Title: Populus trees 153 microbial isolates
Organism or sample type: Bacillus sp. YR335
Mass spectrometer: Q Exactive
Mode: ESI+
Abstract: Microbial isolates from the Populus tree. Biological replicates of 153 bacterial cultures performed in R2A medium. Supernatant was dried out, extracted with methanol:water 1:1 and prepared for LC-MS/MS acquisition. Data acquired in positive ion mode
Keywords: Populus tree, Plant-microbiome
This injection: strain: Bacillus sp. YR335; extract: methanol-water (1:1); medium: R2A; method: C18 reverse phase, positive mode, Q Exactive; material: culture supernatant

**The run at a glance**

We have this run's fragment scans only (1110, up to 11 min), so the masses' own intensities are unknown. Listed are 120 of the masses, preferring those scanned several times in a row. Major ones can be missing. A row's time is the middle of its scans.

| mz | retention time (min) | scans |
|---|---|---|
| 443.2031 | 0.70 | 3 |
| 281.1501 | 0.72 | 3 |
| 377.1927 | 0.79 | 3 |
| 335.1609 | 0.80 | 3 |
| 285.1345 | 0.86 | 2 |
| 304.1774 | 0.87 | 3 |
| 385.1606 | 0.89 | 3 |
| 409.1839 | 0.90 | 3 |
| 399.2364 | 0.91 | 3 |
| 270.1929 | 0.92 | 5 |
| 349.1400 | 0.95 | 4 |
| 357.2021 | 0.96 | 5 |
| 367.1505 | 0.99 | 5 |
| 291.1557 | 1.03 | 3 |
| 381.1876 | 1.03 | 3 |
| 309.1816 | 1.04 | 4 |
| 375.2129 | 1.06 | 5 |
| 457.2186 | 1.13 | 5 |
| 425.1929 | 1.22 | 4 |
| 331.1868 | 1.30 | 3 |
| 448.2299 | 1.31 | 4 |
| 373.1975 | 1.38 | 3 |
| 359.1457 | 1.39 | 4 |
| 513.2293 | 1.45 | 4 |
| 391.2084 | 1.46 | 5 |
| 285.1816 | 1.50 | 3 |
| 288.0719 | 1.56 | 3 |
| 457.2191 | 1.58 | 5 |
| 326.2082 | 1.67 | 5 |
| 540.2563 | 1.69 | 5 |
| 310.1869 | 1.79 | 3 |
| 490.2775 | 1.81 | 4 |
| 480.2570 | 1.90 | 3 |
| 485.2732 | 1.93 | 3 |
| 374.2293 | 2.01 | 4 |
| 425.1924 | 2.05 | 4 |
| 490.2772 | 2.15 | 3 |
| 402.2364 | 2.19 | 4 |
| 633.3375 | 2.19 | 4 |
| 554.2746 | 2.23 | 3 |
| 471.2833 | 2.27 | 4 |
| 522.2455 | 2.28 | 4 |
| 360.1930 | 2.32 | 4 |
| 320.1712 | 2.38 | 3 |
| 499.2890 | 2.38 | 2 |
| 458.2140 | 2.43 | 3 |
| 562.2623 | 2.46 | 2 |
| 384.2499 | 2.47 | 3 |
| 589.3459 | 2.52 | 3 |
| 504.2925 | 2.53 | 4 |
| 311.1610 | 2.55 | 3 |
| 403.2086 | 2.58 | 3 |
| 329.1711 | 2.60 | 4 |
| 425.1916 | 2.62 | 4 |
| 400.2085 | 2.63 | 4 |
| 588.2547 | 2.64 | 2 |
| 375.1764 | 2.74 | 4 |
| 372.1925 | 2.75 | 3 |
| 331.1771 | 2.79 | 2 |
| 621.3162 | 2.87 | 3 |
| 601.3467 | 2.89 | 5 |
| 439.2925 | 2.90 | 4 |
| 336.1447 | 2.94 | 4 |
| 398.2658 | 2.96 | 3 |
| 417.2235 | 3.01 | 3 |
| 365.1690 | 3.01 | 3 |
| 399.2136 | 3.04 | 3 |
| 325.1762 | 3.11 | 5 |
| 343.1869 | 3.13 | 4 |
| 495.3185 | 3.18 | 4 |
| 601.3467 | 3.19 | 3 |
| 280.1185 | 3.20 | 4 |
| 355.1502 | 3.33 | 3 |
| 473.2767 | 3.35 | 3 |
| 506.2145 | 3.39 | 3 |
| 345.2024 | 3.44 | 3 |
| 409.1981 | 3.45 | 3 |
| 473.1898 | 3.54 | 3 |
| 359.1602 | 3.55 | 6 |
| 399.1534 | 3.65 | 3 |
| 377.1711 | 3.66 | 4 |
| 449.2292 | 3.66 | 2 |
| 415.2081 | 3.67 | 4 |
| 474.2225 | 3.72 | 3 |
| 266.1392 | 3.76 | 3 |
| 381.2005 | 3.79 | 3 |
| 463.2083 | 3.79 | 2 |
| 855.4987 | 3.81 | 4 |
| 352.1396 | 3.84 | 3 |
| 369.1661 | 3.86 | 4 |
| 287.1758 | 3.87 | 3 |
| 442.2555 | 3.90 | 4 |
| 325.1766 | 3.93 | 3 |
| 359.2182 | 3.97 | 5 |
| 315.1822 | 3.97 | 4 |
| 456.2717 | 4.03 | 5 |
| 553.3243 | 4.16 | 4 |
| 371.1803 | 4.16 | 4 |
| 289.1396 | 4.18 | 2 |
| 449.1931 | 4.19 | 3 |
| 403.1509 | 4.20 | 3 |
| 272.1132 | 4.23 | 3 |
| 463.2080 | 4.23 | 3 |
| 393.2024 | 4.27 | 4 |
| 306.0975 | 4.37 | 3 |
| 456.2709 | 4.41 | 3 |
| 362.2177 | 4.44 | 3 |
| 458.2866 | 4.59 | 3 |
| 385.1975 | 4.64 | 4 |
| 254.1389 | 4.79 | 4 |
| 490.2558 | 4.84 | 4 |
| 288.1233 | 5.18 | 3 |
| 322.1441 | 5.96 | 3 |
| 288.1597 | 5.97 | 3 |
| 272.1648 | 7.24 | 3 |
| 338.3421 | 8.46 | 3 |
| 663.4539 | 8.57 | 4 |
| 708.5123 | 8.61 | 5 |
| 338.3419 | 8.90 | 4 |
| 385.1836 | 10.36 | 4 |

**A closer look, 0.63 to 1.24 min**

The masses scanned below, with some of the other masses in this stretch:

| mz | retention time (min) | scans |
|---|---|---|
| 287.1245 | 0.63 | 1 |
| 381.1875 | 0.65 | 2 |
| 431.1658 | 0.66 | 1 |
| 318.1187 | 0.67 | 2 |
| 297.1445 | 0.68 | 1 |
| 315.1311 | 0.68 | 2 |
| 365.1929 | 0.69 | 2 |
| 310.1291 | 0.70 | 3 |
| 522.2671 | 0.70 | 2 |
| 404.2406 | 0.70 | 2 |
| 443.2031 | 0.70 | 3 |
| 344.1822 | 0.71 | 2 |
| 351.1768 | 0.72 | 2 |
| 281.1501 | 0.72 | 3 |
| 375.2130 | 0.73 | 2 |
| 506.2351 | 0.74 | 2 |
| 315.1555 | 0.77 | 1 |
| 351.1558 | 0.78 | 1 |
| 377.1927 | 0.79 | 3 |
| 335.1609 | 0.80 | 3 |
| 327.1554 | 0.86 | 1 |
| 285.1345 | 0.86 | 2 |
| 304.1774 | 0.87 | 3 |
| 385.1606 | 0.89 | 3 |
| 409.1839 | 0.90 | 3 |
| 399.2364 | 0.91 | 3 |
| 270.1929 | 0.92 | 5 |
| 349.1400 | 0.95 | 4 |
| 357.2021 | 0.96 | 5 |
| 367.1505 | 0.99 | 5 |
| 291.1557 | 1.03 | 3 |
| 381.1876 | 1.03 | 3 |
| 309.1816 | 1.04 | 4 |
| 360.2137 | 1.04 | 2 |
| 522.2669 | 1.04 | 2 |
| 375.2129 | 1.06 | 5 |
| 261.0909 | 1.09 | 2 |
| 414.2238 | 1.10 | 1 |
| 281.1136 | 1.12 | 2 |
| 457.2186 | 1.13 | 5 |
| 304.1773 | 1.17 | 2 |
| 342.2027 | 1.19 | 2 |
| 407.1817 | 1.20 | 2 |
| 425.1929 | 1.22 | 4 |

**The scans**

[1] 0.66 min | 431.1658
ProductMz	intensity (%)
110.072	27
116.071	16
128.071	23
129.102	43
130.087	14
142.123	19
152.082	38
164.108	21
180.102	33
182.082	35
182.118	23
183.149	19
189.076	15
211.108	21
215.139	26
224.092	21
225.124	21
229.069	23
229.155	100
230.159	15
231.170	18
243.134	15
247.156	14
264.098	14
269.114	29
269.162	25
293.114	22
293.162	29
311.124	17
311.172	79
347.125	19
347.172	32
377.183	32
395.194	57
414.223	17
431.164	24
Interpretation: C18H27N2O10+; most likely C18H26N2O10 as [M+H]+. No structure assigned. Confidence 0.91. Likely class: Carboxylic acids and derivatives.
Peaks: 431.164 = C18H27N2O10+ precursor; 347.125 = C17H19N2O6+; 311.172 = C16H25NO5+•; 311.124 = C14H19N2O6+ loss of C4H8O4; 293.162 = C16H23NO4+•; 293.114 = C14H17N2O5+ loss of C4H10O5; 269.162 = C14H23NO4+•; 269.114 = C12H17N2O5+ loss of C6H10O5; 247.156 = C15H21NO2+•; 243.134 = C11H19N2O4+ loss of C7H8O6; 231.170 = C11H23N2O3+ loss of C7H4O7; 229.155 = C11H21N2O3+; 225.124 = C11H17N2O3+; 224.092 = C11H14NO4+; 215.139 = C10H19N2O3+; 211.108 = C10H15N2O3+; 189.076 = C8H13O5+; 183.149 = C10H19N2O+; 182.118 = C10H16NO2+; 182.082 = C9H12NO3+; 180.102 = C10H14NO2+; 164.108 = C10H14NO+; 142.123 = C8H16NO+; 130.087 = C6H12NO2+; 129.102 = C6H13N2O+; 128.071 = C6H10NO2+; 116.071 = C5H10NO2+

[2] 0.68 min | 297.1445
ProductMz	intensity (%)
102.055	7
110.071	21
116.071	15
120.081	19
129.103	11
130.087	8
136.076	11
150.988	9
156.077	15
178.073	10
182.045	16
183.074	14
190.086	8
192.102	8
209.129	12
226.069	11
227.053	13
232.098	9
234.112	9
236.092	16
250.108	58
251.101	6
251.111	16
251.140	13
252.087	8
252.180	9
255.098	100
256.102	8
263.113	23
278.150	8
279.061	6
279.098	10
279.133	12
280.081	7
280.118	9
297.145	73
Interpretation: Tentative composition C14H21N2O5+. Another ion of the same compound would help confirm this. Confidence 0.78.
Peaks: 297.145 = C14H21N2O5+ precursor; 280.118 = C14H18NO5+ loss of NH3; 279.133 = C14H19N2O4+ loss of H2O; 255.098 = C11H15N2O5+ loss of C3H6; 252.087 = C12H14NO5+ loss of C2H7N; 251.140 = C13H19N2O3+ loss of CH2O2; 250.108 = C13H16NO4+ loss of CH5NO; 236.092 = C12H14NO4+ loss of C2H7NO; 234.112 = C13H16NO3+ loss of CH5NO2; 232.098 = C13H14NO3+; 209.129 = C11H17N2O2+ loss of C3H4O3; 192.102 = C11H14NO2+ loss of C3H7NO3; 190.086 = C11H12NO2+ loss of C3H9NO3; 182.045 = C8H8NO4+ loss of C6H13NO; 136.076 = C8H10NO+ loss of C6H11NO4; 130.087 = C6H12NO2+ loss of C8H9NO3; 129.103 = C6H13N2O+ loss of C8H8O4; 116.071 = C5H10NO2+ loss of C9H11NO3; 102.055 = C4H8NO2+ loss of C10H13NO3

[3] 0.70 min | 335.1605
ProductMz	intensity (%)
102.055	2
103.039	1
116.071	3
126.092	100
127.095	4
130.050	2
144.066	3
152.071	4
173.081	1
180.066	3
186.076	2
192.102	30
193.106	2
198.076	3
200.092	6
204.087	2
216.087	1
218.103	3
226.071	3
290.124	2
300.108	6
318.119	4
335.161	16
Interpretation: Tentative composition C17H23N2O5+. Another ion of the same compound would help confirm this. Confidence 0.58.
Peaks: 335.161 = C17H23N2O5+ precursor; 200.092 = C9H14NO4+ loss of C8H9NO; 192.102 = C11H14NO2+ loss of C6H9NO3; 126.092 = C7H12NO+

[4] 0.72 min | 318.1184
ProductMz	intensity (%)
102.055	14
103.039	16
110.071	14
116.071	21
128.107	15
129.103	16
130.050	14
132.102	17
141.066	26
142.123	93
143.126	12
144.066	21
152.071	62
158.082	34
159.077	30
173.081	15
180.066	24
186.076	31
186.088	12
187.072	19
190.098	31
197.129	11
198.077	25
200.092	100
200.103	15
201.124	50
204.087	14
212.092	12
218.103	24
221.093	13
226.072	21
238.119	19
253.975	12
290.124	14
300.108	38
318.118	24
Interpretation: C13H20NO8+; most likely C13H19NO8 as [M+H]+. No structure assigned. Confidence 0.85.
Peaks: 318.118 = C13H20NO8+ precursor; 300.108 = C13H18NO7+ loss of H2O; 290.124 = C12H20NO7+ loss of CO; 226.072 = C10H12NO5+ loss of C3H8O3; 218.103 = C9H16NO5+ loss of C4H4O3; 212.092 = C10H14NO4+ loss of C3H6O4; 204.087 = C8H14NO5+ loss of C5H6O3; 200.092 = C9H14NO4+ loss of C4H6O4; 198.077 = C9H12NO4+ loss of C4H8O4; 186.076 = C8H12NO4+ loss of C5H8O4; 180.066 = C9H10NO3+ loss of C4H10O5; 173.081 = C8H13O4+ loss of C5H7NO4; 158.082 = C7H12NO3+ loss of C6H8O5; 152.071 = C8H10NO2+ loss of C5H10O6; 144.066 = C6H10NO3+ loss of C7H10O5; 142.123 = C8H16NO+ loss of C5H4O7; 132.102 = C6H14NO2+ loss of C7H6O6; 130.050 = C5H8NO3+ loss of C8H12O5; 128.107 = C7H14NO+ loss of C6H6O7; 116.071 = C5H10NO2+; 103.039 = C4H7O3+; 102.055 = C4H8NO2+

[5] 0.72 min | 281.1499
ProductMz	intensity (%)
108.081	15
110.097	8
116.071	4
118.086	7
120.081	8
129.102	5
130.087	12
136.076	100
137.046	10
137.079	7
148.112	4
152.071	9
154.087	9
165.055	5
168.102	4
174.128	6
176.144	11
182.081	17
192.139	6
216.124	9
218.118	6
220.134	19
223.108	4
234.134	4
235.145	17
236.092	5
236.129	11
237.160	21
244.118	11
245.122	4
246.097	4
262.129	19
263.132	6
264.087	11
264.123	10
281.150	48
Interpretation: The ion is C14H21N2O4+. Confidence 0.99. Likely class: Carboxylic acids and derivatives.
Peaks: 281.150 = C14H21N2O4+ precursor; 264.123 = C14H18NO4+ loss of NH3; 237.160 = C13H21N2O2+ loss of CO2; 236.129 = C13H18NO3+ loss of CH3NO; 236.092 = C12H14NO4+ loss of C2H7N; 235.145 = C13H19N2O2+ loss of CH2O2; 220.134 = C13H18NO2+ loss of CH3NO2; 218.118 = C13H16NO2+ loss of CH5NO2; 216.124 = C10H18NO4+ loss of C4H3N; 192.139 = C12H18NO+ loss of C2H3NO3; 182.081 = C9H12NO3+ loss of C5H9NO; 176.144 = C12H18N+ loss of C2H3NO4; 174.128 = C12H16N+ loss of C2H5NO4; 168.102 = C9H14NO2+ loss of C5H7NO2; 165.055 = C9H9O3+ loss of C5H12N2O; 154.087 = C8H12NO2+ loss of C6H9NO2; 152.071 = C8H10NO2+ loss of C6H11NO2; 136.076 = C8H10NO+ loss of C6H11NO3; 130.087 = C6H12NO2+ loss of C8H9NO2; 129.102 = C6H13N2O+ loss of C8H8O3; 118.086 = C5H12NO2+ loss of C9H9NO2; 116.071 = C5H10NO2+ loss of C9H11NO2; 110.097 = C7H12N+ loss of C7H9NO4; 108.081 = C7H10N+ loss of C7H11NO4

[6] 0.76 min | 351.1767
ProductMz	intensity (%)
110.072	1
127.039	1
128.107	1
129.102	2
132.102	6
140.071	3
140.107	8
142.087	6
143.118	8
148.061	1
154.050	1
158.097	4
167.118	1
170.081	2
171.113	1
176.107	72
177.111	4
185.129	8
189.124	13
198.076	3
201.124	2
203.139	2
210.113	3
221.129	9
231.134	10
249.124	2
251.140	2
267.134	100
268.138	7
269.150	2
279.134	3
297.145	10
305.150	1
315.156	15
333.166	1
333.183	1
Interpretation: C14H27N2O8+; most likely C14H26N2O8 as [M+H]+. No structure assigned. This scan alone may not settle the call. Confidence 0.86.
Peaks: 315.156 = C14H23N2O6+ loss of 2 H2O; 297.145 = C14H21N2O5+ loss of 3 H2O; 267.134 = C13H19N2O4+; 231.134 = C10H19N2O4+ loss of C4H8O4; 221.129 = C12H17N2O2+; 189.124 = C8H17N2O3+ loss of C6H10O5; 185.129 = C9H17N2O2+ loss of C5H10O6; 176.107 = C11H14NO+; 158.097 = C11H12N+; 143.118 = C7H15N2O+; 142.087 = C7H12NO2+; 140.107 = C8H14NO+; 132.102 = C6H14NO2+

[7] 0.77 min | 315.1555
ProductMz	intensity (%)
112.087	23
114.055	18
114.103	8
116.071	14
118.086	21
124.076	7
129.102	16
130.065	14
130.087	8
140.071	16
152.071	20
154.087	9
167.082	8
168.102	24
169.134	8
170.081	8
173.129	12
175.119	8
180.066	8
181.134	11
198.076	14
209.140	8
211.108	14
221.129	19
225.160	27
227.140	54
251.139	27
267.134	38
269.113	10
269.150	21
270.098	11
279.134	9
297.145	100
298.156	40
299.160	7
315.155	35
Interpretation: C14H23N2O6+; most likely C14H22N2O6 as [M+H]+. No structure assigned. Confidence 0.89. Likely class: Carboxylic acids and derivatives.
Peaks: 315.155 = C14H23N2O6+ precursor; 297.145 = C14H21N2O5+ loss of H2O; 279.134 = C14H19N2O4+ loss of 2 H2O; 270.098 = C12H16NO6+ loss of C2H7N; 269.150 = C13H21N2O4+ loss of CH2O2; 269.113 = C12H17N2O5+ loss of C2H6O; 267.134 = C13H19N2O4+ loss of CH4O2; 251.139 = C13H19N2O3+ loss of CH2O2 + H2O; 227.140 = C11H19N2O3+ loss of C3H4O3; 225.160 = C12H21N2O2+ loss of C2H2O4; 221.129 = C12H17N2O2+ loss of C2H6O4; 211.108 = C10H15N2O3+ loss of C4H8O3; 198.076 = C9H12NO4+ loss of C5H11NO2; 181.134 = C10H17N2O+ loss of C4H6O5; 180.066 = C9H10NO3+ loss of C5H13NO3; 173.129 = C8H17N2O2+ loss of C6H6O4; 170.081 = C8H12NO3+ loss of C6H11NO3; 169.134 = C9H17N2O+ loss of C5H6O5; 168.102 = C9H14NO2+ loss of C5H9NO4; 167.082 = C8H11N2O2+ loss of C6H12O4; 154.087 = C8H12NO2+ loss of C6H11NO4; 152.071 = C8H10NO2+ loss of C6H13NO4; 140.071 = C7H10NO2+ loss of C7H13NO4; 130.087 = C6H12NO2+ loss of C8H11NO4; 130.065 = C9H8N+; 129.102 = C6H13N2O+ loss of C8H10O5; 124.076 = C7H10NO+ loss of C7H13NO5; 118.086 = C5H12NO2+ loss of C9H11NO4; 116.071 = C5H10NO2+ loss of C9H13NO4; 114.055 = C5H8NO2+

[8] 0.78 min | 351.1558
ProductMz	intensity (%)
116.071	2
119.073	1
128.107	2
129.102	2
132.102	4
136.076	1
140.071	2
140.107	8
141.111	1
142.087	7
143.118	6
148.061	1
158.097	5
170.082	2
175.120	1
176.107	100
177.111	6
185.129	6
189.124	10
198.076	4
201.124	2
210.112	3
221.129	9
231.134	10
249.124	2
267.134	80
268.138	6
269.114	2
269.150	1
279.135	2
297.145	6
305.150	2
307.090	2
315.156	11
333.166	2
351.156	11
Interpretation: C17H23N2O6+; most likely C17H22N2O6 as [M+H]+. No structure assigned. Confidence 0.91. Likely class: Carboxylic acids and derivatives.
Peaks: 351.156 = C17H23N2O6+ precursor; 297.145 = C14H21N2O5+ loss of C3H2O; 267.134 = C13H19N2O4+ loss of C4H4O2; 231.134 = C10H19N2O4+ loss of C7H4O2; 221.129 = C12H17N2O2+ loss of C5H6O4; 189.124 = C8H17N2O3+ loss of C9H6O3; 185.129 = C9H17N2O2+ loss of C8H6O4; 176.107 = C11H14NO+ loss of C6H9NO5; 158.097 = C11H12N+ loss of C6H11NO6; 143.118 = C7H15N2O+; 142.087 = C7H12NO2+; 140.107 = C8H14NO+; 132.102 = C6H14NO2+

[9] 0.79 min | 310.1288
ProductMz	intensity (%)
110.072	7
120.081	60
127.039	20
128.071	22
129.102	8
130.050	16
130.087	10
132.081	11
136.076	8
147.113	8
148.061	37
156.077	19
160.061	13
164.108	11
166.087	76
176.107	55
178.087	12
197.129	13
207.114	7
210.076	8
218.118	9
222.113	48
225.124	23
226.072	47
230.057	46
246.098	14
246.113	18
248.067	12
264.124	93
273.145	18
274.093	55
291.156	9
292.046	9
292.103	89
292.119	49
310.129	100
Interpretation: C15H20NO6+; most likely C15H19NO6 as [M+H]+. No structure assigned. Confidence 0.93. Likely class: Carboxylic acids and derivatives.
Possible structures for C15H19NO6 [M+H]+ (probability): CC(=O)OC(C)C(NC(Cc1ccccc1)C(=O)O)C(=O)O (21%); O=C(O)CCCC(NC(Cc1ccccc1)C(=O)O)C(=O)O (in silico) (7%); not listed (72%)
Peaks: 310.129 = C15H20NO6+ precursor; 292.119 = C15H18NO5+ loss of H2O; 264.124 = C14H18NO4+ loss of CH2O2; 246.113 = C14H16NO3+ loss of CH2O2 + H2O; 246.098 = C10H16NO6+ loss of C5H4; 230.057 = C13H10O4+•; 226.072 = C10H12NO5+ loss of C5H8O; 222.113 = C12H16NO3+ loss of C3H4O3; 218.118 = C13H16NO2+ loss of C2H4O4; 210.076 = C10H12NO4+ loss of C5H8O2; 178.087 = C10H12NO2+ loss of C5H8O4; 176.107 = C11H14NO+ loss of C4H6O5; 166.087 = C9H12NO2+ loss of C6H8O4; 164.108 = C10H14NO+ loss of C5H6O5; 160.061 = C6H10NO4+ loss of C9H10O2; 148.061 = C5H10NO4+ loss of C10H10O2; 136.076 = C8H10NO+ loss of C7H10O5; 132.081 = C9H10N+ loss of C6H10O6; 130.087 = C6H12NO2+ loss of C9H8O4; 130.050 = C5H8NO3+ loss of C10H12O3; 128.071 = C6H10NO2+ loss of C9H10O4; 127.039 = C6H7O3+ loss of C9H13NO3

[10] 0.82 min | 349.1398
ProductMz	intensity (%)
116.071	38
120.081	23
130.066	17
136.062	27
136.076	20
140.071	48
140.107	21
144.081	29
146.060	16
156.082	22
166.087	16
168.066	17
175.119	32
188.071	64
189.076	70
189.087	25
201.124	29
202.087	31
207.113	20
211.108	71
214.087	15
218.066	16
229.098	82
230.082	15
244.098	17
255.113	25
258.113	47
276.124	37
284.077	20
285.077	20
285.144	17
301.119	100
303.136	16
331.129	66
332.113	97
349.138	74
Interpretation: The ion is C17H21N2O6+. Confidence 1.00.
Peaks: 349.138 = C17H21N2O6+ precursor; 332.113 = C17H18NO6+ loss of NH3; 331.129 = C17H19N2O5+ loss of H2O; 301.119 = C16H17N2O4+ loss of CH4O2; 285.077 = C16H13O5+; 276.124 = C15H18NO4+ loss of C2H3NO2; 258.113 = C15H16NO3+ loss of C2H5NO3; 255.113 = C15H15N2O2+ loss of C2H6O4; 244.098 = C14H14NO3+ loss of C3H7NO3; 230.082 = C13H12NO3+ loss of C4H9NO3; 229.098 = C13H13N2O2+ loss of C4H8O4; 218.066 = C8H12NO6+ loss of C9H9N; 214.087 = C13H12NO2+ loss of C4H9NO4; 211.108 = C10H15N2O3+ loss of C7H6O3; 207.113 = C11H15N2O2+ loss of C6H6O4; 202.087 = C12H12NO2+ loss of C5H9NO4; 201.124 = C9H17N2O3+ loss of C8H4O3; 189.087 = C7H13N2O4+ loss of C10H8O2; 189.076 = C8H13O5+ loss of C9H8N2O; 188.071 = C11H10NO2+ loss of C6H11NO4; 168.066 = C8H10NO3+ loss of C9H11NO3; 166.087 = C9H12NO2+ loss of C8H9NO4; 146.060 = C9H8NO+; 144.081 = C10H10N+; 140.107 = C8H14NO+; 140.071 = C7H10NO2+; 136.076 = C8H10NO+; 130.066 = C9H8N+; 116.071 = C5H10NO2+

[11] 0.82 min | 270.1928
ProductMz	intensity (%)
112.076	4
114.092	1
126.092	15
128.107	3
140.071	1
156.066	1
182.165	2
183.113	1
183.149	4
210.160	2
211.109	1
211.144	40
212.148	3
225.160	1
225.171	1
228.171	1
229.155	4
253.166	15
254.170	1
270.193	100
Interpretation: C12H24N5O2+; most likely C12H23N5O2 as [M+H]+. No structure assigned. Confidence 0.91. Likely class: Carboxylic acids and derivatives. This scan alone may not settle the call.
Possible structures for C12H23N5O2 [M+H]+ (probability): cyclo(L-Leu-Arg), CC(C)CC1NC(=O)C(CCCNC(=N)N)NC1=O (26%); CCC(C)C1NC(=O)C(CCCNC(=N)N)NC1=O (in silico) (3%); not listed (71%)
Peaks: 270.193 = C12H24N5O2+ precursor; 253.166 = C12H21N4O2+ loss of NH3; 211.144 = C11H19N2O2+ loss of CH5N3; 210.160 = C11H20N3O+ loss of CH4N2O; 183.149 = C10H19N2O+ loss of C2H5N3O; 128.107 = C7H14NO+ loss of C5H10N4O; 126.092 = C7H12NO+ loss of C5H12N4O; 112.076 = C6H10NO+ loss of C6H14N4O

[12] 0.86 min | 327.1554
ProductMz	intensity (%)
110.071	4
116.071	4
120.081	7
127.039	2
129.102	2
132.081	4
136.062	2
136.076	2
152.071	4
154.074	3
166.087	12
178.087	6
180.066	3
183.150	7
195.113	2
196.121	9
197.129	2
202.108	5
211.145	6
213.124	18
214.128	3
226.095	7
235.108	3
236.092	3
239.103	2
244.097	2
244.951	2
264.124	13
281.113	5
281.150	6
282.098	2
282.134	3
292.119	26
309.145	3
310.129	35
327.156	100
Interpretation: The ion is C15H23N2O6+. Confidence 0.97.
Peaks: 327.156 = C15H23N2O6+ precursor; 310.129 = C15H20NO6+ loss of NH3; 309.145 = C15H21N2O5+ loss of H2O; 292.119 = C15H18NO5+ loss of H2O + NH3; 282.134 = C14H20NO5+ loss of CH3NO; 282.098 = C13H16NO6+ loss of C2H7N; 281.150 = C14H21N2O4+ loss of CH2O2; 281.113 = C13H17N2O5+ loss of C2H6O; 264.124 = C14H18NO4+ loss of CH5NO2; 244.097 = C14H14NO3+; 239.103 = C11H15N2O4+ loss of C4H8O2; 236.092 = C12H14NO4+ loss of C3H9NO2; 235.108 = C12H15N2O3+ loss of C3H8O3; 226.095 = C10H14N2O4+•; 213.124 = C10H17N2O3+ loss of C5H6O3; 211.145 = C11H19N2O2+ loss of C4H4O4; 202.108 = C9H16NO4+ loss of C6H7NO2; 197.129 = C10H17N2O2+ loss of C5H6O4; 196.121 = C10H16N2O2+•; 195.113 = C10H15N2O2+ loss of C5H8O4; 183.150 = C10H19N2O+ loss of C5H4O5; 180.066 = C9H10NO3+ loss of C6H13NO3; 178.087 = C10H12NO2+ loss of C5H11NO4; 166.087 = C9H12NO2+ loss of C6H11NO4; 152.071 = C8H10NO2+ loss of C7H13NO4; 136.076 = C8H10NO+ loss of C7H13NO5; 132.081 = C9H10N+ loss of C6H13NO6; 129.102 = C6H13N2O+ loss of C9H10O5; 127.039 = C6H7O3+; 116.071 = C5H10NO2+

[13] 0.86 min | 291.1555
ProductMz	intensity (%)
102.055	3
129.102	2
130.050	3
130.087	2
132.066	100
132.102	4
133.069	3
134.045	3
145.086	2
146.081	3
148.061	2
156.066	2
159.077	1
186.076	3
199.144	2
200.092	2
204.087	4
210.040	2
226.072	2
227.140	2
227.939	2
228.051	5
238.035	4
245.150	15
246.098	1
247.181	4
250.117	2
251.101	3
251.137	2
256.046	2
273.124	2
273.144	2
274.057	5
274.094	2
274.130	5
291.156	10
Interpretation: The ion is C12H23N2O6+. Confidence 1.00. Likely class: Carboxylic acids and derivatives.
Peaks: 291.156 = C12H23N2O6+ precursor; 274.130 = C12H20NO6+ loss of NH3; 245.150 = C11H21N2O4+ loss of CH2O2; 204.087 = C8H14NO5+ loss of C4H9NO; 132.066 = C5H10NO3+ loss of C7H13NO3

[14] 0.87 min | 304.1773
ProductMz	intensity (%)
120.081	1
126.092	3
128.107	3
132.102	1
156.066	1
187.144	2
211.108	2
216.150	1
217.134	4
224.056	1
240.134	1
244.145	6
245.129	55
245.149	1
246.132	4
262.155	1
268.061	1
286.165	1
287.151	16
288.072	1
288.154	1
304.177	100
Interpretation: [M+H]+ of C15H21N5O2; a weak lead is N=C(N)NCCCC1NC(=O)C(Cc2ccccc2)NC1=O or something close to it. Confidence 0.64. Likely class: Carboxylic acids and derivatives.
Peaks: 304.177 = C15H22N5O2+ precursor; 287.151 = C15H19N4O2+ loss of NH3; 245.129 = C14H17N2O2+ loss of CH5N3; 244.145 = C14H18N3O+ loss of CH4N2O; 217.134 = C13H17N2O+ loss of C2H5N3O; 128.107 = C7H14NO+ loss of C8H8N4O; 126.092 = C7H12NO+ loss of C8H10N4O

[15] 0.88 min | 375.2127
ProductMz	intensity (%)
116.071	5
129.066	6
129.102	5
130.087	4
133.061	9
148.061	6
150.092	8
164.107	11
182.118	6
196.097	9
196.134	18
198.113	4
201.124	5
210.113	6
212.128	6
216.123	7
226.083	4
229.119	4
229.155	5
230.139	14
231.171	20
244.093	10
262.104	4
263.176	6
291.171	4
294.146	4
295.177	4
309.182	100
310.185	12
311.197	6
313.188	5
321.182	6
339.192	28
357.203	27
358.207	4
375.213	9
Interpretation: C17H31N2O7+; most likely C17H30N2O7 as [M+H]+. No structure assigned. Confidence 0.77.
Peaks: 375.213 = C17H31N2O7+ precursor; 357.203 = C17H29N2O6+ loss of H2O; 339.192 = C17H27N2O5+ loss of 2 H2O; 321.182 = C17H25N2O4+ loss of 3 H2O; 311.197 = C16H27N2O4+ loss of CH2O2 + H2O; 309.182 = C16H25N2O4+; 291.171 = C16H23N2O3+; 263.176 = C15H23N2O2+; 231.171 = C11H23N2O3+ loss of C6H8O4; 230.139 = C11H20NO4+ loss of C6H11NO3; 229.155 = C11H21N2O3+ loss of C6H10O4; 216.123 = C10H18NO4+ loss of C7H13NO3; 212.128 = C11H18NO3+ loss of C6H13NO4; 210.113 = C11H16NO3+ loss of C6H15NO4; 201.124 = C9H17N2O3+ loss of C8H14O4; 198.113 = C10H16NO3+ loss of C7H15NO4; 196.134 = C11H18NO2+ loss of C6H13NO5; 196.097 = C10H14NO3+ loss of C7H17NO4; 182.118 = C10H16NO2+ loss of C7H15NO5; 164.107 = C10H14NO+; 150.092 = C9H12NO+; 148.061 = C5H10NO4+; 133.061 = C4H9N2O3+; 130.087 = C6H12NO2+; 129.102 = C6H13N2O+; 129.066 = C5H9N2O2+; 116.071 = C5H10NO2+

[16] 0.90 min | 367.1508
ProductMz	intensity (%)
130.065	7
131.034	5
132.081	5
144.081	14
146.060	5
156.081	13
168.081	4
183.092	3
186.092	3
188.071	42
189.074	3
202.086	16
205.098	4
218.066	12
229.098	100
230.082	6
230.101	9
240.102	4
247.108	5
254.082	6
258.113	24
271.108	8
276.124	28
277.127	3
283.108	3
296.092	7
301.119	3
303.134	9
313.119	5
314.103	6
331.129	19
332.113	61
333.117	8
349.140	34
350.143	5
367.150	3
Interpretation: Likely 1-beta-D-Glucopyranosyl-L-tryptophan, NC(Cc1cn(C2OC(CO)C(O)C(O)C2O)c2ccccc12)C(=O)O or a close isomer (C17H22N2O7, [M+H]+). Confidence 0.84.
Peaks: 367.150 = C17H23N2O7+ precursor; 349.140 = C17H21N2O6+ loss of H2O; 332.113 = C17H18NO6+ loss of H2O + NH3; 331.129 = C17H19N2O5+ loss of 2 H2O; 314.103 = C17H16NO5+ loss of 2 H2O + NH3; 313.119 = C17H17N2O4+ loss of 3 H2O; 303.134 = C16H19N2O4+ loss of CH2O2 + H2O; 296.092 = C17H14NO4+; 276.124 = C15H18NO4+ loss of C2H5NO3; 271.108 = C15H15N2O3+; 258.113 = C15H16NO3+ loss of C2H7NO4; 254.082 = C15H12NO3+; 247.108 = C13H15N2O3+ loss of C4H8O4; 230.082 = C13H12NO3+ loss of C4H11NO4; 229.098 = C13H13N2O2+ loss of C4H10O5; 218.066 = C8H12NO6+ loss of C9H11NO; 205.098 = C11H13N2O2+ loss of C6H10O5; 202.086 = C12H12NO2+ loss of C5H11NO5; 188.071 = C11H10NO2+ loss of C6H13NO5; 156.081 = C11H10N+; 146.060 = C9H8NO+; 144.081 = C10H10N+; 132.081 = C9H10N+; 131.034 = C5H7O4+; 130.065 = C9H8N+

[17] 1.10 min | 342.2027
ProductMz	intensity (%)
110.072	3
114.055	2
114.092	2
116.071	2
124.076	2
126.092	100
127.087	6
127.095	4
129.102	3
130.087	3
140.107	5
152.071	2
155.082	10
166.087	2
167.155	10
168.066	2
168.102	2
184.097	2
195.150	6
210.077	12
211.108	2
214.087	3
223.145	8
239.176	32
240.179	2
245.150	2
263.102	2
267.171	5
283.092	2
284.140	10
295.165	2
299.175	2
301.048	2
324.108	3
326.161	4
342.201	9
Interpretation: Tentative composition C16H28N3O5+. This scan alone may not settle the call. Confidence 0.80.
Peaks: 342.201 = C16H28N3O5+ precursor; 267.171 = C14H23N2O3+ loss of C2H5NO2; 239.176 = C13H23N2O2+ loss of C3H5NO3; 223.145 = C12H19N2O2+ loss of C4H9NO3; 210.077 = C10H12NO4+ loss of C6H16N2O; 195.150 = C11H19N2O+ loss of C5H9NO4; 167.155 = C10H19N2+ loss of C6H9NO5; 155.082 = C7H11N2O2+ loss of C9H17NO3; 140.107 = C8H14NO+; 127.087 = C6H11N2O+; 126.092 = C7H12NO+

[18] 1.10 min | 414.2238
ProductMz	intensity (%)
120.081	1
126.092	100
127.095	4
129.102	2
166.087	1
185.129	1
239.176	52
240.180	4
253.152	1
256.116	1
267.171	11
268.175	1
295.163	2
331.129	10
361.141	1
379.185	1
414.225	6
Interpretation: The ion is C19H32N3O7+. Another ion of the same compound would help confirm this. Confidence 0.93.
Peaks: 414.225 = C19H32N3O7+ precursor; 267.171 = C14H23N2O3+ loss of C5H9NO4; 239.176 = C13H23N2O2+ loss of C6H9NO5; 126.092 = C7H12NO+

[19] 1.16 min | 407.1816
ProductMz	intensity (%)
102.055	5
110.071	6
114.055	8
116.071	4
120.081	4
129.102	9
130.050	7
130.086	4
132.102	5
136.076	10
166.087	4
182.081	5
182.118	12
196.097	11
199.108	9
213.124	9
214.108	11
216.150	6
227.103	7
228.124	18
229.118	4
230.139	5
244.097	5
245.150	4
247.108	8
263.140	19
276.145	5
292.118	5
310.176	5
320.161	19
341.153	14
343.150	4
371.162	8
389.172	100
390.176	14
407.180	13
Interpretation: Tentative composition C20H27N2O7+. Confidence 0.75.
Peaks: 407.180 = C20H27N2O7+ precursor; 389.172 = C20H25N2O6+ loss of H2O; 371.162 = C20H23N2O5+ loss of 2 H2O; 343.150 = C15H23N2O7+ loss of C5H4; 320.161 = C18H24O5+•; 292.118 = C15H18NO5+ loss of C5H9NO2; 276.145 = C12H22NO6+ loss of C8H5NO; 263.140 = C14H19N2O3+ loss of C6H8O4; 247.108 = C13H15N2O3+ loss of C7H12O4; 244.097 = C14H14NO3+ loss of C6H13NO4; 230.139 = C11H20NO4+ loss of C9H7NO3; 229.118 = C10H17N2O4+ loss of C10H10O3; 228.124 = C11H18NO4+ loss of C9H9NO3; 227.103 = C10H15N2O4+ loss of C10H12O3; 214.108 = C10H16NO4+ loss of C10H11NO3; 213.124 = C10H17N2O3+ loss of C10H10O4; 199.108 = C9H15N2O3+; 196.097 = C10H14NO3+; 182.118 = C10H16NO2+; 182.081 = C9H12NO3+; 166.087 = C9H12NO2+; 136.076 = C8H10NO+; 132.102 = C6H14NO2+; 130.086 = C6H12NO2+; 130.050 = C5H8NO3+; 129.102 = C6H13N2O+; 116.071 = C5H10NO2+; 114.055 = C5H8NO2+; 102.055 = C4H8NO2+

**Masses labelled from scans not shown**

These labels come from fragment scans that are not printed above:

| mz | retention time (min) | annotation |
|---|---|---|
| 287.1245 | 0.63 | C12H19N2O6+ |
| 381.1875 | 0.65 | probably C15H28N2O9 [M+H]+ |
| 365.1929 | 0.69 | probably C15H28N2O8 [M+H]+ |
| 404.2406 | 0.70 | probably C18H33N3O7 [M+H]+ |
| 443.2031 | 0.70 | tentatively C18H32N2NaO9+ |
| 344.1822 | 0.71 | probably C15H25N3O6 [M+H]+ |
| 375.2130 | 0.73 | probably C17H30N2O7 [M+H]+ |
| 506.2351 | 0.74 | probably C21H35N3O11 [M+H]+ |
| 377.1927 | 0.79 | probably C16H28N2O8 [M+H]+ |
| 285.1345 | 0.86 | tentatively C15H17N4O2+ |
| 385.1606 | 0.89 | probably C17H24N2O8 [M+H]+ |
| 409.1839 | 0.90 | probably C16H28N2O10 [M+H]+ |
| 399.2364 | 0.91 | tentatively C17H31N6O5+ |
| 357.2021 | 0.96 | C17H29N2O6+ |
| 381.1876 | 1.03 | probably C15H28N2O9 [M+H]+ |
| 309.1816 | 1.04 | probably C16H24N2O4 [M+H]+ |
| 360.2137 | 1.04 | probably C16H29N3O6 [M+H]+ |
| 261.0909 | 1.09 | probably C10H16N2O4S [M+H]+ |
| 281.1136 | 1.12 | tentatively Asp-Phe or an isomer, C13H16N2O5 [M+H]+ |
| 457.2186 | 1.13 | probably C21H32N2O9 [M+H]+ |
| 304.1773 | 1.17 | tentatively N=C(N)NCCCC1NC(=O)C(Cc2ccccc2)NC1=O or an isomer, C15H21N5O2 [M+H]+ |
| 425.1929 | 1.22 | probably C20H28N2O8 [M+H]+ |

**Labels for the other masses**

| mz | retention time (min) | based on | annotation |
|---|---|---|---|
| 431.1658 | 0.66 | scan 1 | probably C18H26N2O10 [M+H]+ |
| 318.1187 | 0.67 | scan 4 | probably C13H19NO8 [M+H]+ |
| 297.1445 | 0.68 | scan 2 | tentatively C14H21N2O5+ |
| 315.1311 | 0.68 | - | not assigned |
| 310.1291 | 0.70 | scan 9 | probably C15H19NO6 [M+H]+ |
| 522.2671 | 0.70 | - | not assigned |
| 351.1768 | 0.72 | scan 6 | probably C14H26N2O8 [M+H]+ |
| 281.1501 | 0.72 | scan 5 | C14H21N2O4+ |
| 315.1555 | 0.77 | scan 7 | probably C14H22N2O6 [M+H]+ |
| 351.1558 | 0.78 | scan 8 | probably C17H22N2O6 [M+H]+ |
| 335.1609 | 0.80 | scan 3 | tentatively C17H23N2O5+ |
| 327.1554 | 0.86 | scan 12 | C15H23N2O6+ |
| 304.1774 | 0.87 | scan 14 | tentatively N=C(N)NCCCC1NC(=O)C(Cc2ccccc2)NC1=O or an isomer, C15H21N5O2 [M+H]+ |
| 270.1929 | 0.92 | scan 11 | probably C12H23N5O2 [M+H]+ |
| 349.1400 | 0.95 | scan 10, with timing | probably [M+H-H2O]+ of the molecule that gives 367.1505 (likely 1-beta-D-Glucopyranosyl-L-tryptophan or an isomer) |
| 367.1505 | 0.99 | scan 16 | likely 1-beta-D-Glucopyranosyl-L-tryptophan or an isomer, C17H22N2O7 [M+H]+ |
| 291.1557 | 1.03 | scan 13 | C12H23N2O6+ |
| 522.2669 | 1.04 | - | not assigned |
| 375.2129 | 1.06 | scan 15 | probably C17H30N2O7 [M+H]+ |
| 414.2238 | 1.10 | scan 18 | probably C19H32N3O7+ |
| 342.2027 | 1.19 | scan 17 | tentatively C16H28N3O5+ |
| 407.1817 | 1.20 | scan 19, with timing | probably [M+H-H2O]+ of the molecule that gives 425.1929 (C20H28N2O8) |

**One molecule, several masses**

- At 0.99 min, 2 masses probably come from one molecule, likely 1-beta-D-Glucopyranosyl-L-tryptophan or an isomer (C17H22N2O7): 367.1505 [M+H]+ and 349.1400 [M+H-H2O]+.
- At 1.22 min, 2 masses probably come from one molecule, C20H28N2O8: 425.1929 [M+H]+ and 407.1817 [M+H-H2O]+.